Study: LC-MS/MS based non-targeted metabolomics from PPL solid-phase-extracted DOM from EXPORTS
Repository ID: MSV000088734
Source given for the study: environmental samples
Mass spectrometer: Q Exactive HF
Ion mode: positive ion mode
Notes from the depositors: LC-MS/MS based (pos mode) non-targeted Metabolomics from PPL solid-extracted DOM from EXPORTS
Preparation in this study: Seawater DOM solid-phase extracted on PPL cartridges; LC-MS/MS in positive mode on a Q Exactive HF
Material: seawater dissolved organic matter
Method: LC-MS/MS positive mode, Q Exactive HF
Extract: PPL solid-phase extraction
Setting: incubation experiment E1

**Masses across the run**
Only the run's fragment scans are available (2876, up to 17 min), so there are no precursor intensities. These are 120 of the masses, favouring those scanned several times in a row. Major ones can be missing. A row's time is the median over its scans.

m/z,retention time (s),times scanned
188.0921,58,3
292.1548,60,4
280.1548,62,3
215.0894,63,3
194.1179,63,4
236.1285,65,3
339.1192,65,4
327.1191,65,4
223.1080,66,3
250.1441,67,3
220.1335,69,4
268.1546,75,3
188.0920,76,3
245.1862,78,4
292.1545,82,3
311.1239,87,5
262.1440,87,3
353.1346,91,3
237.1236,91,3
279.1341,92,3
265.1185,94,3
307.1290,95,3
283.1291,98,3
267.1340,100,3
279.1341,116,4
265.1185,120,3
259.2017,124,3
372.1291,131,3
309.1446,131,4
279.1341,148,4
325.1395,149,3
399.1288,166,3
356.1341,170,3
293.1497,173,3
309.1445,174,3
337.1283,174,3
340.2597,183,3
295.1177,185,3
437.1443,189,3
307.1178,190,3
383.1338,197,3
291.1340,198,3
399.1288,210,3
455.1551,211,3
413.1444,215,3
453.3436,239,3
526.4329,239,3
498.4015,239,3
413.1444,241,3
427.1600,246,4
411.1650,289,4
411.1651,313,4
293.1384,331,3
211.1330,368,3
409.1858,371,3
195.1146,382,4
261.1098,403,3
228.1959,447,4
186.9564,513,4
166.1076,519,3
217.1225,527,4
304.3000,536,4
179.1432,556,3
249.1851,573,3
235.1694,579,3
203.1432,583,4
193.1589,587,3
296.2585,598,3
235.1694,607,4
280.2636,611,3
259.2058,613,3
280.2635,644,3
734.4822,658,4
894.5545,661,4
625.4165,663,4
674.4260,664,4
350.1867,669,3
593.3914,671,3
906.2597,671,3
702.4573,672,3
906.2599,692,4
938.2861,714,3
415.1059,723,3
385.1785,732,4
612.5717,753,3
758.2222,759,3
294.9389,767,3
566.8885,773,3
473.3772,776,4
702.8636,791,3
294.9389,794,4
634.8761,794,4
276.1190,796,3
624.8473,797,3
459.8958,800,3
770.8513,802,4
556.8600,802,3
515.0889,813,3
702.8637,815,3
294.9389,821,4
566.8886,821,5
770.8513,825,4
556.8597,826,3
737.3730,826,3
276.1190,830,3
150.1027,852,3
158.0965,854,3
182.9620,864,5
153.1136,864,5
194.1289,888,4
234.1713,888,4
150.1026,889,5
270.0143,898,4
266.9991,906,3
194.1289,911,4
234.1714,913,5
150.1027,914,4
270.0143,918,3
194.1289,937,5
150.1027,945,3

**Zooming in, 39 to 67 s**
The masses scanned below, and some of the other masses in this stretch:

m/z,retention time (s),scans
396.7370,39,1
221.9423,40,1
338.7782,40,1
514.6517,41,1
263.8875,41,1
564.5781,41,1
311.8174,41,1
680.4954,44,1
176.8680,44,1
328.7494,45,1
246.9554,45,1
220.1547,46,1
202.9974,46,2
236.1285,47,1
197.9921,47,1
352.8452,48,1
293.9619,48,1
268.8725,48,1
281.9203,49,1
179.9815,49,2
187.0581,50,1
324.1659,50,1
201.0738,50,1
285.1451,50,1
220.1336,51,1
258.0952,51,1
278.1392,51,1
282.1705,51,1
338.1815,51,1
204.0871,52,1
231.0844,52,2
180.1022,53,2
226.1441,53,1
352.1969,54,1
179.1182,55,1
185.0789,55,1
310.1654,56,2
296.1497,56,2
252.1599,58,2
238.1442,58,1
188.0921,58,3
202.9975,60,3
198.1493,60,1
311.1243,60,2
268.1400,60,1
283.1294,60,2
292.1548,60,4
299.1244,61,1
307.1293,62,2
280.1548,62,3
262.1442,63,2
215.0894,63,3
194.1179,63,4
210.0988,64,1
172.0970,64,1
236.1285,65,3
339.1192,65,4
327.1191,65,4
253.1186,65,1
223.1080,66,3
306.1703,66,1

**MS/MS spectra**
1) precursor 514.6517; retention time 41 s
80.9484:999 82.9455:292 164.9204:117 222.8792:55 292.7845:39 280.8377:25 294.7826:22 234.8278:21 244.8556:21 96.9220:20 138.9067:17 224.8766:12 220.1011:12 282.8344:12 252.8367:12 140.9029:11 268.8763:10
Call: Reads as inorganic or metal-containing ion.

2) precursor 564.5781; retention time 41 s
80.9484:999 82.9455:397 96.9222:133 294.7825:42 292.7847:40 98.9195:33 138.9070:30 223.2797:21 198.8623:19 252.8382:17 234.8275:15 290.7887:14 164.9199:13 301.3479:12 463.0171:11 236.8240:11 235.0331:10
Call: Reads as inorganic or metal-containing ion.

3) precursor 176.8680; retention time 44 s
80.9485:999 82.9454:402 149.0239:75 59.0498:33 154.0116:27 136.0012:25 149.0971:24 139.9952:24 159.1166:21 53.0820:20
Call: Reads as inorganic or metal-containing ion.

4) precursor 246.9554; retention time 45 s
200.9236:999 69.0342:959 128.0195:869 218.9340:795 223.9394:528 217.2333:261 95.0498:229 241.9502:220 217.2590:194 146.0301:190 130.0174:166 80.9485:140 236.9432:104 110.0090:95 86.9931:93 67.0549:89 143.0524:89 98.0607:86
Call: Reads as inorganic or metal-containing ion.

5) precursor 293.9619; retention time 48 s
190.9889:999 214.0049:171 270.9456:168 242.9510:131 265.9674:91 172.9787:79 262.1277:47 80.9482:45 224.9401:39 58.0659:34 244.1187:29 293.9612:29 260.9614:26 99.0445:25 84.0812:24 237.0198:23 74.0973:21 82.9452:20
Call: Reads as inorganic or metal-containing ion. A better scan would help confirm this.

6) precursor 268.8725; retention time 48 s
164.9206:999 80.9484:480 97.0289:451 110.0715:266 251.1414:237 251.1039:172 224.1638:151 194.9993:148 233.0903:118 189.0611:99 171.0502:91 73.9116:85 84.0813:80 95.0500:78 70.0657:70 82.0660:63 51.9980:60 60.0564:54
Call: Reads as inorganic or metal-containing ion. A better scan would help confirm this.

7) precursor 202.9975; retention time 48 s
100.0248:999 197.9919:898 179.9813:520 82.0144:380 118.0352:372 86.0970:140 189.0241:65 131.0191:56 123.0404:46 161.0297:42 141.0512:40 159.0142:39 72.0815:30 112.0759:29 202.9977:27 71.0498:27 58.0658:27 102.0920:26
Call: Likely magnesium adduct ion: MgC4H7N2O4S+.

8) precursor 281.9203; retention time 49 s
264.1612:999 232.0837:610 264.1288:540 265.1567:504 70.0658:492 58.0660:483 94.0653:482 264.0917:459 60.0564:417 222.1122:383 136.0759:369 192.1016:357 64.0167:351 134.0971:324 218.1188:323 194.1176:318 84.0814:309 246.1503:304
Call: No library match. No confident formula. Small ions: 70.0658 C4H8N+.

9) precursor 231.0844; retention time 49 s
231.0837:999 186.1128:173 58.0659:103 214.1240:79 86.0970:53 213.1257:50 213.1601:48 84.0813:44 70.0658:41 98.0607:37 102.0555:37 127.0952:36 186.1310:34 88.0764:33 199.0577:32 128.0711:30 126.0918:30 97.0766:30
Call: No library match. No confident formula. Mass differences fit CH4O to 199.0577. Small ions: 128.0711 C6H10NO2+, 126.0918 C7H12NO+, 102.0555 C4H8NO2+, 98.0607 C5H8NO+, 97.0766 C5H9N2+, 88.0764 C4H10NO+, 84.0813 C5H10N+, 70.0658 C4H8N+.

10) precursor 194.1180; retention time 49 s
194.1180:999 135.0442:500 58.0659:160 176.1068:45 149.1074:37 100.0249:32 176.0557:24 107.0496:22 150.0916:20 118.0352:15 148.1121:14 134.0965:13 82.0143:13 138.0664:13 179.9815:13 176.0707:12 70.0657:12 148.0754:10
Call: [M]+ of C11H16NO2; best candidate, uncertain: (4-carboxyphenyl)methyl-trimethylazanium, C[N+](C)(C)Cc1ccc(C(=O)O)cc1.
Annotated peaks: 194.1180 = C11H16NO2+ precursor; 176.1068 = C11H14NO+; 150.0916 = C9H12NO+; 135.0442 = C8H7O2+; 107.0496 = C7H7O+; 58.0659 = C3H8N+
Ranked candidates for C11H16NO2 [M]+: (4-carboxyphenyl)methyl-trimethylazanium, C[N+](C)(C)Cc1ccc(C(=O)O)cc1, p=0.54; (3-carboxyphenyl)methyl-trimethylazanium, C[N+](C)(C)Cc1cccc(C(=O)O)c1, p=0.06; none of these, p=0.40

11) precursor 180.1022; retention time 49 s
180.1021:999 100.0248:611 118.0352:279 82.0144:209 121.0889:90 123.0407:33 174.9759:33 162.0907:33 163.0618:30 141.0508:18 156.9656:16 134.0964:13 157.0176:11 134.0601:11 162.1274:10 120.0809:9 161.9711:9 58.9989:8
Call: Composition C10H14NO2+; not identified further. A better scan would help confirm this.

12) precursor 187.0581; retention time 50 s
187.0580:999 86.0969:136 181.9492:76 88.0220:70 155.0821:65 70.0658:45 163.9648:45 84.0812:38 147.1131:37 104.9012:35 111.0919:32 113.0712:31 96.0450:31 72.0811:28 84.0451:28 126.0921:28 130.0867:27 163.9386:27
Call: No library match. No confident formula. Small ions: 113.0712 C5H9N2O+, 96.0450 C5H6NO+, 84.0451 C4H6NO+.

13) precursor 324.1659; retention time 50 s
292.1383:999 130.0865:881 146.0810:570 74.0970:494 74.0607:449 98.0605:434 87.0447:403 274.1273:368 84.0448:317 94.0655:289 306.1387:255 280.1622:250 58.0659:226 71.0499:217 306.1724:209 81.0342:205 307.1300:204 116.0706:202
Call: Ion C13H26NO8+, likely [M+H]+ of C13H25NO8; structure open. A better scan would help confirm this.
Annotated peaks: 146.0810 = C6H12NO3+; 130.0865 = C6H12NO2+; 116.0706 = C5H10NO2+; 98.0605 = C5H8NO+; 94.0655 = C6H8N+; 87.0447 = C4H7O2+; 84.0448 = C4H6NO+; 81.0342 = C5H5O+; 74.0970 = C4H12N+; 74.0607 = C3H8NO+; 71.0499 = C4H7O+; 58.0659 = C3H8N+

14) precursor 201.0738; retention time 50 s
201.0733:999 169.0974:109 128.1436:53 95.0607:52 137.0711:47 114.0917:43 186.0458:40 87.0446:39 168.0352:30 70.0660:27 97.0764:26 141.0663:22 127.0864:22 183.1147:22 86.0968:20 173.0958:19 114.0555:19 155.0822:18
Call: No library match. No confident formula. Small ions: 155.0822 C7H11N2O2+, 141.0663 C6H9N2O2+, 137.0711 C7H9N2O+, 97.0764 C5H9N2+, 95.0607 C5H7N2+, 87.0446 C4H7O2+.

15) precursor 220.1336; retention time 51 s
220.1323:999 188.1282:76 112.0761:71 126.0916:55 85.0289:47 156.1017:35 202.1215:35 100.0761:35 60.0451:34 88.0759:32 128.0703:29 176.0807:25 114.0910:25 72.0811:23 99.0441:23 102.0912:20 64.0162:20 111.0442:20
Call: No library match. No confident formula. Small ions: 126.0916 C7H12NO+, 112.0761 C6H10NO+, 111.0442 C6H7O2+, 100.0761 C5H10NO+, 99.0441 C5H7O2+, 88.0759 C4H10NO+, 85.0289 C4H5O2+, 72.0811 C4H10N+.

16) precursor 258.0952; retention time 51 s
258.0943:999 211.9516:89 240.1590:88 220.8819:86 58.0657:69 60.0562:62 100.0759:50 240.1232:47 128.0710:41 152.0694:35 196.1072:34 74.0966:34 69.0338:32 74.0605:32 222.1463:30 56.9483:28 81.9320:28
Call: Composition C9H17NNaO6+; not identified further. This ion alone may not settle the call.

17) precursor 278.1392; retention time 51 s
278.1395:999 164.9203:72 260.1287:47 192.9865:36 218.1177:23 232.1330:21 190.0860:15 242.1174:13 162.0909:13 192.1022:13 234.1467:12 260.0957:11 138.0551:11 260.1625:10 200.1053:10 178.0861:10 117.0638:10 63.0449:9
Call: Best ion formula, uncertain: C15H20NO4+.

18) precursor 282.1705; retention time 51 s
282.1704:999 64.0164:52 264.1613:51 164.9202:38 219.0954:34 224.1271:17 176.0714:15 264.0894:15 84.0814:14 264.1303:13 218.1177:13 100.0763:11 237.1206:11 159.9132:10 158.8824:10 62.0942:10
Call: [M+H]+ of C15H23NO4, probably ethyl 4-[bis(2-hydroxypropyl)amino]benzoate, CCOC(=O)c1ccc(N(CC(C)O)CC(C)O)cc1.

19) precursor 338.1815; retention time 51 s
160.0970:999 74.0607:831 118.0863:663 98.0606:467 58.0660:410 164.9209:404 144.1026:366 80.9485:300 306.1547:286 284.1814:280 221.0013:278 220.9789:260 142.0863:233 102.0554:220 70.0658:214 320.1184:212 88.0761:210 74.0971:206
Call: Ion C14H28NO8+, likely [M+H]+ of C14H27NO8; structure open.
Annotated peaks: 160.0970 = C7H14NO3+; 144.1026 = C7H14NO2+; 142.0863 = C7H12NO2+; 118.0863 = C5H12NO2+; 102.0554 = C4H8NO2+; 98.0606 = C5H8NO+; 88.0761 = C4H10NO+; 74.0971 = C4H12N+; 74.0607 = C3H8NO+; 70.0658 = C4H8N+; 58.0660 = C3H8N+

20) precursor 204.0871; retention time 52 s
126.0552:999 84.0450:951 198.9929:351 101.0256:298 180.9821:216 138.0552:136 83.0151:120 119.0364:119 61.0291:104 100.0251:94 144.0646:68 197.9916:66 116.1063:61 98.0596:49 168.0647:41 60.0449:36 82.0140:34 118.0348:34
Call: Best ion formula, uncertain: C8H14NO5+.
Annotated peaks: 138.0552 = C7H8NO2+; 126.0552 = C6H8NO2+; 119.0364 = C7H5NO+•; 98.0596 = C5H8NO+; 84.0450 = C4H6NO+; 61.0291 = C2H5O2+

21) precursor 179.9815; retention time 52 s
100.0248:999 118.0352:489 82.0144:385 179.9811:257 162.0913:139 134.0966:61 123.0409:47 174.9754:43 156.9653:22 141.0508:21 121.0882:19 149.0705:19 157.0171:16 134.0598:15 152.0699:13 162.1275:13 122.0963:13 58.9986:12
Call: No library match. No confident formula. Mass differences fit SO3 to 100.0248.

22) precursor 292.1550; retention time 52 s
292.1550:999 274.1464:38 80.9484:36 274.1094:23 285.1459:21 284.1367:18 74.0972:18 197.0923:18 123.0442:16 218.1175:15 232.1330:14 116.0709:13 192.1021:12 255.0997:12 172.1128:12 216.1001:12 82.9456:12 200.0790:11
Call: Composition C16H22NO4+; not identified further. A better scan would help confirm this.

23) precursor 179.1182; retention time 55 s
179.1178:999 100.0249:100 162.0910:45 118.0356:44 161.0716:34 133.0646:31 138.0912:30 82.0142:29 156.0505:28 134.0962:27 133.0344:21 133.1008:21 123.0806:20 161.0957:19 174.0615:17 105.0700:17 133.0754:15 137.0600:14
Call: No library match. No confident formula. Mass differences fit NH3 to 162.0910, CH3NO to 134.0962. Small ions: 123.0806 C8H11O+, 105.0700 C8H9+.

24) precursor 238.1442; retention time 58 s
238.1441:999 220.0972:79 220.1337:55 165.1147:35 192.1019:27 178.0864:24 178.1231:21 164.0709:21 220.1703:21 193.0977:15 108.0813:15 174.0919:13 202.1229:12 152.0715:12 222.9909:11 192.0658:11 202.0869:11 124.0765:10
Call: Composition C13H20NO3+; not identified further.
Annotated peaks: 238.1441 = C13H20NO3+ precursor; 220.1337 = C13H18NO2+; 202.1229 = C13H16NO+; 192.1019 = C11H14NO2+; 178.1231 = C11H16NO+; 178.0864 = C10H12NO2+; 174.0919 = C11H12NO+; 165.1147 = C10H15NO+•; 164.0709 = C9H10NO2+; 152.0715 = C8H10NO2+; 124.0765 = C7H10NO+; 108.0813 = C7H10N+

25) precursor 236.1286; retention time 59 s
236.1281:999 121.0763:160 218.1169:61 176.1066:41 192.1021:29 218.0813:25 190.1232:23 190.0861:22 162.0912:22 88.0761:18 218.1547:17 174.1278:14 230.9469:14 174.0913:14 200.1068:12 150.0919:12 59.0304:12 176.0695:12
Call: Best ion formula, uncertain: C13H18NO3+.

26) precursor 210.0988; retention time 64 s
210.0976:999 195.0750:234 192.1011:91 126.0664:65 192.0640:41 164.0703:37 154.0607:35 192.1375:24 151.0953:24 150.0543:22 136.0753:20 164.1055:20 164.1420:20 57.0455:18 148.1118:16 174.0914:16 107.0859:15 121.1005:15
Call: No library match. No confident formula. Small ions: 126.0664 C5H8N3O+, 107.0859 C8H11+.

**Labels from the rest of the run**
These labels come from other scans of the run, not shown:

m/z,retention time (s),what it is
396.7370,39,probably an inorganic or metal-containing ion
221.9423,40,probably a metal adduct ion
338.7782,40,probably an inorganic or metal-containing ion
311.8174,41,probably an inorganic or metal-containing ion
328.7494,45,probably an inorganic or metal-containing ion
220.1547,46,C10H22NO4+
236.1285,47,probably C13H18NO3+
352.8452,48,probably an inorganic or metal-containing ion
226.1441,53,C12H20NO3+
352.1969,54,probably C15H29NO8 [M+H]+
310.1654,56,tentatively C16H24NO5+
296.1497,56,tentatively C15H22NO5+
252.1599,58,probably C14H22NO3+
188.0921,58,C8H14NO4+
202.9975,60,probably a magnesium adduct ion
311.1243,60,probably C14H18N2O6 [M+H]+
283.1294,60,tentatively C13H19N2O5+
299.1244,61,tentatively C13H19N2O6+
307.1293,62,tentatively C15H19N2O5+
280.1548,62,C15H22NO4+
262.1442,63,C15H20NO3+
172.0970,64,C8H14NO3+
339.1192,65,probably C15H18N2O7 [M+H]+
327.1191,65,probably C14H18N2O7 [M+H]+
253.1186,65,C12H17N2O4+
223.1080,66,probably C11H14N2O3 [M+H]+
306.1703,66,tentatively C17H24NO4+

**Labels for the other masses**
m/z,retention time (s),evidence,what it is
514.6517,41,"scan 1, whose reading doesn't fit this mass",unassigned
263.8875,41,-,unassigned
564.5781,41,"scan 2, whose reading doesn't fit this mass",unassigned
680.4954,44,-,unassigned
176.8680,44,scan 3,probably an inorganic or metal-containing ion
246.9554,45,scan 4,probably an inorganic or metal-containing ion
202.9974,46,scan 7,probably a magnesium adduct ion
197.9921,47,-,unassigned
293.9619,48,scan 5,probably an inorganic or metal-containing ion
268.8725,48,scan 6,probably an inorganic or metal-containing ion
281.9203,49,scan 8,unassigned
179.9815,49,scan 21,unassigned
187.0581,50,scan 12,unassigned
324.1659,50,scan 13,probably C13H25NO8 [M+H]+
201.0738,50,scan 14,unassigned
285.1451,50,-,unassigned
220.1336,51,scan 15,unassigned
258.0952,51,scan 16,probably C9H17NNaO6+
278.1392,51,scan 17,tentatively C15H20NO4+
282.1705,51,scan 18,"likely ethyl 4-[bis(2-hydroxypropyl)amino]benzoate, C15H23NO4 [M+H]+, usually a lab contaminant"
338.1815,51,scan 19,probably C14H27NO8 [M+H]+
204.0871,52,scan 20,tentatively C8H14NO5+
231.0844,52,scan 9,unassigned
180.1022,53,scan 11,probably C10H14NO2+
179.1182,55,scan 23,unassigned
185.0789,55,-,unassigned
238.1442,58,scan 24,C13H20NO3+
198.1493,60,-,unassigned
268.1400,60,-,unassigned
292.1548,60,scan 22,probably C16H22NO4+
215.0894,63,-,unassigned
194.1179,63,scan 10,"tentatively (4-carboxyphenyl)methyl-trimethylazanium, C11H16NO2 [M]+, usually a lab contaminant"
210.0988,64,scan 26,unassigned
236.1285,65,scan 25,tentatively C13H18NO3+